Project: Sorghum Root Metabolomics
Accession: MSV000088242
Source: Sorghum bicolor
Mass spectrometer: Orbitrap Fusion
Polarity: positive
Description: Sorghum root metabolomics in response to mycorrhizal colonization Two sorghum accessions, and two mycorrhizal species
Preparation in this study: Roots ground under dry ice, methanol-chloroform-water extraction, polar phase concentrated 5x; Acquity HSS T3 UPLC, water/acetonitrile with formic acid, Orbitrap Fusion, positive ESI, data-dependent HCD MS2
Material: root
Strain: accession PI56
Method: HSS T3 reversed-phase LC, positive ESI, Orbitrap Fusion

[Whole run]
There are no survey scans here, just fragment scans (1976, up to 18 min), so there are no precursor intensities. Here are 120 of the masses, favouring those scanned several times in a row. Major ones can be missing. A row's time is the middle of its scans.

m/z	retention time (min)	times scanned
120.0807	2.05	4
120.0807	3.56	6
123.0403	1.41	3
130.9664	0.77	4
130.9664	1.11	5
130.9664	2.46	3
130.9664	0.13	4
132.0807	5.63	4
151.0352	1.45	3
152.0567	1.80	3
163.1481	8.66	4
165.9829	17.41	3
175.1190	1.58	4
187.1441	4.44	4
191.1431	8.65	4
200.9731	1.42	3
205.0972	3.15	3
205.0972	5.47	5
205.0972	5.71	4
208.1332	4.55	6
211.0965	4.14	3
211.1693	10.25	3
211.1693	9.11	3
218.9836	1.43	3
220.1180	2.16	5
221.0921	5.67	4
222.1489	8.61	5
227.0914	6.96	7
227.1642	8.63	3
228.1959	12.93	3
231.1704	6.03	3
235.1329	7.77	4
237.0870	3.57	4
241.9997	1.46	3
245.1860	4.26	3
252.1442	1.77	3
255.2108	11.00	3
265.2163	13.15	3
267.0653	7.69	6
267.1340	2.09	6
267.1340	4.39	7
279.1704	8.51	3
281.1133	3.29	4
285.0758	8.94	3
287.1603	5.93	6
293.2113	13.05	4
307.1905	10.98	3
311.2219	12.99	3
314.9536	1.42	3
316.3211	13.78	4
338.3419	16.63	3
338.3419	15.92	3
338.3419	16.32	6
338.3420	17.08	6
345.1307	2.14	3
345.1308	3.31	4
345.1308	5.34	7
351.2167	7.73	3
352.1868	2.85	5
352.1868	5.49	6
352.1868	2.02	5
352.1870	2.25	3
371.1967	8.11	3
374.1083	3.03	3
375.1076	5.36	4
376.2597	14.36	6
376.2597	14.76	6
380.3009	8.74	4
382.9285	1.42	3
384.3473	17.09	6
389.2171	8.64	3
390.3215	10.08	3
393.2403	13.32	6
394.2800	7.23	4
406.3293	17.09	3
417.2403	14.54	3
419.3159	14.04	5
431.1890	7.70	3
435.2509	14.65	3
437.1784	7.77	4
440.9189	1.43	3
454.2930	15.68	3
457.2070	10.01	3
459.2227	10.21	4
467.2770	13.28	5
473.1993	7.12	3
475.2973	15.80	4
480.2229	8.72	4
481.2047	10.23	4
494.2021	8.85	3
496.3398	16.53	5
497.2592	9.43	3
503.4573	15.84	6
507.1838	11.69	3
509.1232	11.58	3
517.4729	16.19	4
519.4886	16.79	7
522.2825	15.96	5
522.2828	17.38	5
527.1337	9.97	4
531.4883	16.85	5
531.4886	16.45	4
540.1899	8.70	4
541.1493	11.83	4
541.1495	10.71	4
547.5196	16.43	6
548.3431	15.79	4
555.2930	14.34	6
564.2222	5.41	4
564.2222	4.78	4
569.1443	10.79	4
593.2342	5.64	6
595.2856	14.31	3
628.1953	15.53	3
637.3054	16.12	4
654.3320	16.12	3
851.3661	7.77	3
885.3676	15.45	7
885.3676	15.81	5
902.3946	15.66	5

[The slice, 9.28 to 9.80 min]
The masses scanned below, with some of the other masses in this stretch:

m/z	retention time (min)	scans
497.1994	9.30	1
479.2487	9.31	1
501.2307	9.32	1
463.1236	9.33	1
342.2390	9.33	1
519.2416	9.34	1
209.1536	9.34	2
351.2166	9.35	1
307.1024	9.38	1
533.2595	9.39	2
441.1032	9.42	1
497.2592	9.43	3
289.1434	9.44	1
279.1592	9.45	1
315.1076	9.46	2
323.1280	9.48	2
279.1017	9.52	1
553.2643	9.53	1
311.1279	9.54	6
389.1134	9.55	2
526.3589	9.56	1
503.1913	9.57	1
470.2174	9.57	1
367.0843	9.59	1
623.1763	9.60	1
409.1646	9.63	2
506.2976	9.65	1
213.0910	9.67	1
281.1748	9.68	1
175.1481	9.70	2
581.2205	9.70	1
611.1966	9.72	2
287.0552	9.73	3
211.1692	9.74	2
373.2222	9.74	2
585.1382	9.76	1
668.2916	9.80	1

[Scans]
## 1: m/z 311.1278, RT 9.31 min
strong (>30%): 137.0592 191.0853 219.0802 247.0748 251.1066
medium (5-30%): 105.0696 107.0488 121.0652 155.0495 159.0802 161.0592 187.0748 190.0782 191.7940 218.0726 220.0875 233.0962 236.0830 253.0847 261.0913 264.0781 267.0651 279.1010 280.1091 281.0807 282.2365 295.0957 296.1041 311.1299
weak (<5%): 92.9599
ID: Ion formula C19H19O4+; adduct and structure open. Confidence 1.00.
Peak assignments: 105.0696 C8H9+; 107.0488 C7H7O+; 121.0652 C8H9O+; 137.0592 C8H9O2+; 155.0495 C11H7O+; 159.0802 C11H11O+; 161.0592 C10H9O2+; 187.0748 C12H11O2+; 191.0853 C15H11+; 219.0802 C16H11O+; 233.0962 C17H13O+; 236.0830 C16H12O2+•; 247.0748 C17H11O2+; 251.1066 C17H15O2+; 253.0847 C16H13O3+; 264.0781 C17H12O3+•; 267.0651 C16H11O4+; 279.1010 C18H15O3+; 280.1091 C18H16O3+•; 281.0807 C17H13O4+; 295.0957 C18H15O4+; 296.1041 C18H16O4+•; 311.1299 precursor

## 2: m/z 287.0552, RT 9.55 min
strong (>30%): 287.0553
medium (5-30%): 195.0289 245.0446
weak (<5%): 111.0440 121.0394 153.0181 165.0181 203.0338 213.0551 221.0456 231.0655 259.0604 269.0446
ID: Ion formula C15H11O6+; adduct and structure open. Confidence 1.00. Class: Coumarins and derivatives.
Peak assignments: 153.0181 C7H5O4+; 195.0289 C9H7O5+; 245.0446 C13H9O5+; 287.0553 precursor

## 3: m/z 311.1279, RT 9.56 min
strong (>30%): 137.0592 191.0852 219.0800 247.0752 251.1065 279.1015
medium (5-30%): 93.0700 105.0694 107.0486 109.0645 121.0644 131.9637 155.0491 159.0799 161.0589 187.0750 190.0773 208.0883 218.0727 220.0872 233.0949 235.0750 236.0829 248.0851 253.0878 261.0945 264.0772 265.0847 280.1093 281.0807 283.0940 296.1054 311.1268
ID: Ion formula C19H19O4+; adduct and structure open. Confidence 1.00.
Peak assignments: 93.0700 C7H9+; 105.0694 C8H9+; 107.0486 C7H7O+; 109.0645 C7H9O+; 121.0644 C8H9O+; 137.0592 C8H9O2+; 155.0491 C11H7O+; 159.0799 C11H11O+; 161.0589 C10H9O2+; 187.0750 C12H11O2+; 191.0852 C15H11+; 219.0800 C16H11O+; 233.0949 C17H13O+; 235.0750 C16H11O2+; 236.0829 C16H12O2+•; 247.0752 C17H11O2+; 251.1065 C17H15O2+; 264.0772 C17H12O3+•; 265.0847 C17H13O3+; 279.1015 C18H15O3+; 281.0807 C17H13O4+; 311.1268 precursor

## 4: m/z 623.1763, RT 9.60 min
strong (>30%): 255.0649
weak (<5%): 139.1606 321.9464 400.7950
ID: Ion formula probably C32H31O13+. Confidence 0.68.
Possible structures for C32H30O13 [M+H]+ (probability): O=C(O)C(O)C(=O)OCC1OC(Oc2ccc3c(=O)c(-c4ccc(O)cc4)coc3c2)C(OCCc2ccccc2)C(O)C1O (35%); other (65%)
Peak assignments: 255.0649 C15H11O4+

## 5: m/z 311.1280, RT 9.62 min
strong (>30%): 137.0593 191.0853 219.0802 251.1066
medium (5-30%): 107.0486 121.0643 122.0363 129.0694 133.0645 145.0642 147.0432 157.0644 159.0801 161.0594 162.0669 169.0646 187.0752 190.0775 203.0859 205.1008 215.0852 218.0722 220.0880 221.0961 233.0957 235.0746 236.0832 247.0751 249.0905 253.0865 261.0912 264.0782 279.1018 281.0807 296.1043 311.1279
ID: Ion formula C19H19O4+; adduct and structure open. Confidence 1.00.
Peak assignments: 107.0486 C7H7O+; 121.0643 C8H9O+; 129.0694 C10H9+; 133.0645 C9H9O+; 137.0593 C8H9O2+; 145.0642 C10H9O+; 147.0432 C9H7O2+; 157.0644 C11H9O+; 159.0801 C11H11O+; 161.0594 C10H9O2+; 169.0646 C12H9O+; 187.0752 C12H11O2+; 191.0853 C15H11+; 205.1008 C16H13+; 215.0852 C17H11+; 218.0722 C16H10O+•; 219.0802 C16H11O+; 221.0961 C16H13O+; 233.0957 C17H13O+; 235.0746 C16H11O2+; 236.0832 C16H12O2+•; 247.0751 C17H11O2+; 249.0905 C17H13O2+; 251.1066 C17H15O2+; 281.0807 C17H13O4+; 311.1279 precursor

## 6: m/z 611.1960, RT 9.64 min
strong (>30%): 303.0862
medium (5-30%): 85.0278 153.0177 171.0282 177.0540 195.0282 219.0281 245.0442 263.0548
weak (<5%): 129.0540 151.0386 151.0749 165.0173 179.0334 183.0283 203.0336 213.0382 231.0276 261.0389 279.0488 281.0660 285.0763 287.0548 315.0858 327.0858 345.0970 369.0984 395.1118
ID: Putatively Hesperidin (C28H34O15, [M+H]+): COc1ccc(C2CC(=O)c3c(O)cc(OC4OC(COC5OC(C)C(O)C(O)C5O)C(O)C(O)C4O)cc3O2)cc1O Alternative with the same formula: Neohesperidin (COc1ccc(C2CC(=O)c3c(O)cc(OC4OC(CO)C(O)C(O)C4OC4OC(C)C(O)C(O)C4O)cc3O2)cc1O).
Peak assignments: 85.0278 C4H5O2+; 129.0540 C6H9O3+; 151.0749 C9H11O2+; 153.0177 C7H5O4+; 165.0173 C8H5O4+; 177.0540 C10H9O3+; 179.0334 C9H7O4+; 195.0282 C9H7O5+; 219.0281 C11H7O5+; 245.0442 C13H9O5+; 261.0389 C13H9O6+; 263.0548 C13H11O6+; 303.0862 C16H15O6+; 315.0858 C17H15O6+; 327.0858 C18H15O6+

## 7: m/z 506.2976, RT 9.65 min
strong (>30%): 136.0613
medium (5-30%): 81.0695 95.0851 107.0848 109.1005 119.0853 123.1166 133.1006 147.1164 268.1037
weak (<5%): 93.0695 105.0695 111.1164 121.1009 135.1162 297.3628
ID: Ion formula C25H40N5O6+; adduct and structure open. Confidence 0.98.
Peak assignments: 81.0695 C6H9+; 95.0851 C7H11+; 105.0695 C8H9+; 107.0848 C8H11+; 109.1005 C8H13+; 119.0853 C9H11+; 121.1009 C9H13+; 123.1166 C9H15+; 133.1006 C10H13+; 136.0613 C5H6N5+; 147.1164 C11H15+; 268.1037 C10H14N5O4+

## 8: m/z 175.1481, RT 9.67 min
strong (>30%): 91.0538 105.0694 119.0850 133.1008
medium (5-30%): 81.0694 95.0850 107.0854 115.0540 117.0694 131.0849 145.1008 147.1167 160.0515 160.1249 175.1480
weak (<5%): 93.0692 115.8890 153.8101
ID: Ion formula C13H19+; adduct and structure open. Confidence 1.00.
Peak assignments: 81.0694 C6H9+; 91.0538 C7H7+; 93.0692 C7H9+; 95.0850 C7H11+; 105.0694 C8H9+; 107.0854 C8H11+; 117.0694 C9H9+; 119.0850 C9H11+; 131.0849 C10H11+; 133.1008 C10H13+; 145.1008 C11H13+; 147.1167 C11H15+; 175.1480 precursor

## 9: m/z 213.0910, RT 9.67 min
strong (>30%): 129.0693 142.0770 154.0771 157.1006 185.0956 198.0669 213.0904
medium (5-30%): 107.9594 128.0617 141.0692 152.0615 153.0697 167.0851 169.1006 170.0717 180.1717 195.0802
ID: Ion formula C14H13O2+; adduct and structure open. Confidence 1.00.
Peak assignments: 129.0693 C10H9+; 141.0692 C11H9+; 142.0770 C11H10+•; 152.0615 C12H8+•; 153.0697 C12H9+; 154.0771 C12H10+•; 157.1006 C12H13+; 167.0851 C13H11+; 169.1006 C13H13+; 170.0717 C12H10O+•; 185.0956 C13H13O+; 195.0802 C14H11O+; 198.0669 C13H10O2+•; 213.0904 precursor

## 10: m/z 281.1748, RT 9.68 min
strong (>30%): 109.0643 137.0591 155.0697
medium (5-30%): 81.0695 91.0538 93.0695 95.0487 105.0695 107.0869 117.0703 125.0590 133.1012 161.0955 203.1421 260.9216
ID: Ion C16H25O4+, likely [M+H]+ of C16H24O4; structure open. Confidence 0.91.
Peak assignments: 81.0695 C6H9+; 91.0538 C7H7+; 93.0695 C7H9+; 95.0487 C6H7O+; 105.0695 C8H9+; 109.0643 C7H9O+; 117.0703 C9H9+; 125.0590 C7H9O2+; 133.1012 C10H13+; 137.0591 C8H9O2+; 155.0697 C8H11O3+; 161.0955 C11H13O+; 203.1421 C14H19O+

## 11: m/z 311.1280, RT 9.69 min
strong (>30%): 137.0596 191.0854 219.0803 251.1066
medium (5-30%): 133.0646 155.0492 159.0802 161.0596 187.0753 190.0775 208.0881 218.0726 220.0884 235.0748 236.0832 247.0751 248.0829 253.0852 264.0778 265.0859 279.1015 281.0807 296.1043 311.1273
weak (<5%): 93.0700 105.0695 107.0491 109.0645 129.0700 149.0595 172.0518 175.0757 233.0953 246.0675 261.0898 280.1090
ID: Ion formula C19H19O4+; adduct and structure open. Confidence 1.00.
Peak assignments: 105.0695 C8H9+; 133.0646 C9H9O+; 137.0596 C8H9O2+; 155.0492 C11H7O+; 159.0802 C11H11O+; 161.0596 C10H9O2+; 187.0753 C12H11O2+; 191.0854 C15H11+; 218.0726 C16H10O+•; 219.0803 C16H11O+; 233.0953 C17H13O+; 235.0748 C16H11O2+; 236.0832 C16H12O2+•; 247.0751 C17H11O2+; 251.1066 C17H15O2+; 253.0852 C16H13O3+; 261.0898 C18H13O2+; 264.0778 C17H12O3+•; 265.0859 C17H13O3+; 279.1015 C18H15O3+; 281.0807 C17H13O4+; 311.1273 precursor

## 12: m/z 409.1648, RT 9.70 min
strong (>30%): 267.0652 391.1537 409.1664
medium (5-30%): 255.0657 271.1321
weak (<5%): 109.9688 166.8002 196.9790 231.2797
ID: Ion formula C24H25O6+; adduct and structure open. Confidence 0.99.
Peak assignments: 267.0652 C16H11O4+; 271.1321 C17H19O3+; 391.1537 C24H23O5+; 409.1664 precursor

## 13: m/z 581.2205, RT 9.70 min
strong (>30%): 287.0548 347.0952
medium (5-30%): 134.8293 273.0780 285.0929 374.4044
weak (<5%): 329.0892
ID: Ion C26H38NaO13+, likely [M+Na]+ of C26H38O13; structure open. Confidence 0.79.
Peak assignments: 285.0929 C11H18NaO7+; 287.0548 C15H11O6+; 347.0952 C14H19O10+

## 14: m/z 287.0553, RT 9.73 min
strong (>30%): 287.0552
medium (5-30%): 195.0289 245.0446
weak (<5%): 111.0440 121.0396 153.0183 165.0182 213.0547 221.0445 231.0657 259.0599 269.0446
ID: Ion formula C15H11O6+; adduct and structure open. Confidence 1.00.
Peak assignments: 153.0183 C7H5O4+; 165.0182 C8H5O4+; 195.0289 C9H7O5+; 213.0547 C13H9O3+; 221.0445 C11H9O5+; 245.0446 C13H9O5+; 259.0599 C14H11O5+; 287.0552 precursor

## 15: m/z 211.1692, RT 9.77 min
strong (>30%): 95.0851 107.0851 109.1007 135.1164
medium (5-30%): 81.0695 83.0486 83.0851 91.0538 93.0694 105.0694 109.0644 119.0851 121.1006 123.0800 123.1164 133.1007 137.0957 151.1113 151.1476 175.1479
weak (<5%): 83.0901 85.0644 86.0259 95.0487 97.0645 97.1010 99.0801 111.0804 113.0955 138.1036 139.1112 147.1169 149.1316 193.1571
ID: Ion formula C13H23O2+; adduct and structure open. Confidence 1.00.
Peak assignments: 81.0695 C6H9+; 83.0486 C5H7O+; 83.0851 C6H11+; 91.0538 C7H7+; 93.0694 C7H9+; 95.0487 C6H7O+; 95.0851 C7H11+; 105.0694 C8H9+; 107.0851 C8H11+; 109.0644 C7H9O+; 109.1007 C8H13+; 121.1006 C9H13+; 123.0800 C8H11O+; 123.1164 C9H15+; 133.1007 C10H13+; 135.1164 C10H15+; 137.0957 C9H13O+; 151.1113 C10H15O+; 151.1476 C11H19+; 175.1479 C13H19+

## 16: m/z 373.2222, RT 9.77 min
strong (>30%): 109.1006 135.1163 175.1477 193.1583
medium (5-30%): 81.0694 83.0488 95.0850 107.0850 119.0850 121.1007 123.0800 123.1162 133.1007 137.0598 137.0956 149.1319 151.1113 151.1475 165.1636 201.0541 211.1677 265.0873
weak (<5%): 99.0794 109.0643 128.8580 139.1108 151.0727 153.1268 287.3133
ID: Ion C19H33O7+, likely [M+H]+ of C19H32O7; structure open. Confidence 0.83. Class: Fatty Acyls.
Peak assignments: 81.0694 C6H9+; 83.0488 C5H7O+; 95.0850 C7H11+; 107.0850 C8H11+; 109.0643 C7H9O+; 109.1006 C8H13+; 119.0850 C9H11+; 121.1007 C9H13+; 123.0800 C8H11O+; 123.1162 C9H15+; 133.1007 C10H13+; 135.1163 C10H15+; 137.0598 C8H9O2+; 137.0956 C9H13O+; 139.1108 C9H15O+; 149.1319 C11H17+; 151.1113 C10H15O+; 151.1475 C11H19+; 153.1268 C10H17O+; 165.1636 C12H21+; 175.1477 C13H19+; 193.1583 C13H21O+; 201.0541 C12H9O3+; 211.1677 C13H23O2+

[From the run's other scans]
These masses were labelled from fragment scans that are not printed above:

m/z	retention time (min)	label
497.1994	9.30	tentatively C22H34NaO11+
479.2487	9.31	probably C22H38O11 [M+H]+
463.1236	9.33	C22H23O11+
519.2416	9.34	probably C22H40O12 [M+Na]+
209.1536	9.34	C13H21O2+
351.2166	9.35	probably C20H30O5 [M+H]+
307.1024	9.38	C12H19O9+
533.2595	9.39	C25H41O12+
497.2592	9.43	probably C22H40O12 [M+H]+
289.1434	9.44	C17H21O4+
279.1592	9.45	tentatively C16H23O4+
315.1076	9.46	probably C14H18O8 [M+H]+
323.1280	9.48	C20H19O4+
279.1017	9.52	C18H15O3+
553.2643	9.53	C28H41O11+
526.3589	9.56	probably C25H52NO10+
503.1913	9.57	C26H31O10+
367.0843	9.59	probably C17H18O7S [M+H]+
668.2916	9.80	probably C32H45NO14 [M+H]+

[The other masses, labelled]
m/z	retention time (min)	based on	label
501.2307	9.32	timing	probably [M+Na]+ of the molecule that gives 479.2487 (C22H38O11)
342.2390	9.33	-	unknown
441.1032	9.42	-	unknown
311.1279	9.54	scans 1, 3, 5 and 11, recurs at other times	C19H19O4+ (perhaps background, or a peak's tail)
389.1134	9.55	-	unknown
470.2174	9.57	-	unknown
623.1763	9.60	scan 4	tentatively C32H31O13+
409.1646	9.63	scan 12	C24H25O6+
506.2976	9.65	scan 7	C25H40N5O6+
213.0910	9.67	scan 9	C14H13O2+
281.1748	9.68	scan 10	probably C16H24O4 [M+H]+
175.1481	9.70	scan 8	C13H19+
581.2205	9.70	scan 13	probably C26H38O13 [M+Na]+
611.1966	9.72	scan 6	putatively Hesperidin or an isomer, C28H34O15 [M+H]+
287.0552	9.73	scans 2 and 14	C15H11O6+
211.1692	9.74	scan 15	C13H23O2+
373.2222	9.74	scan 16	probably C19H32O7 [M+H]+
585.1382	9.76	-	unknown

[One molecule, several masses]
- At 9.31 min, 2 masses probably come from one molecule, C22H38O11: 479.2487 [M+H]+ and 501.2307 [M+Na]+.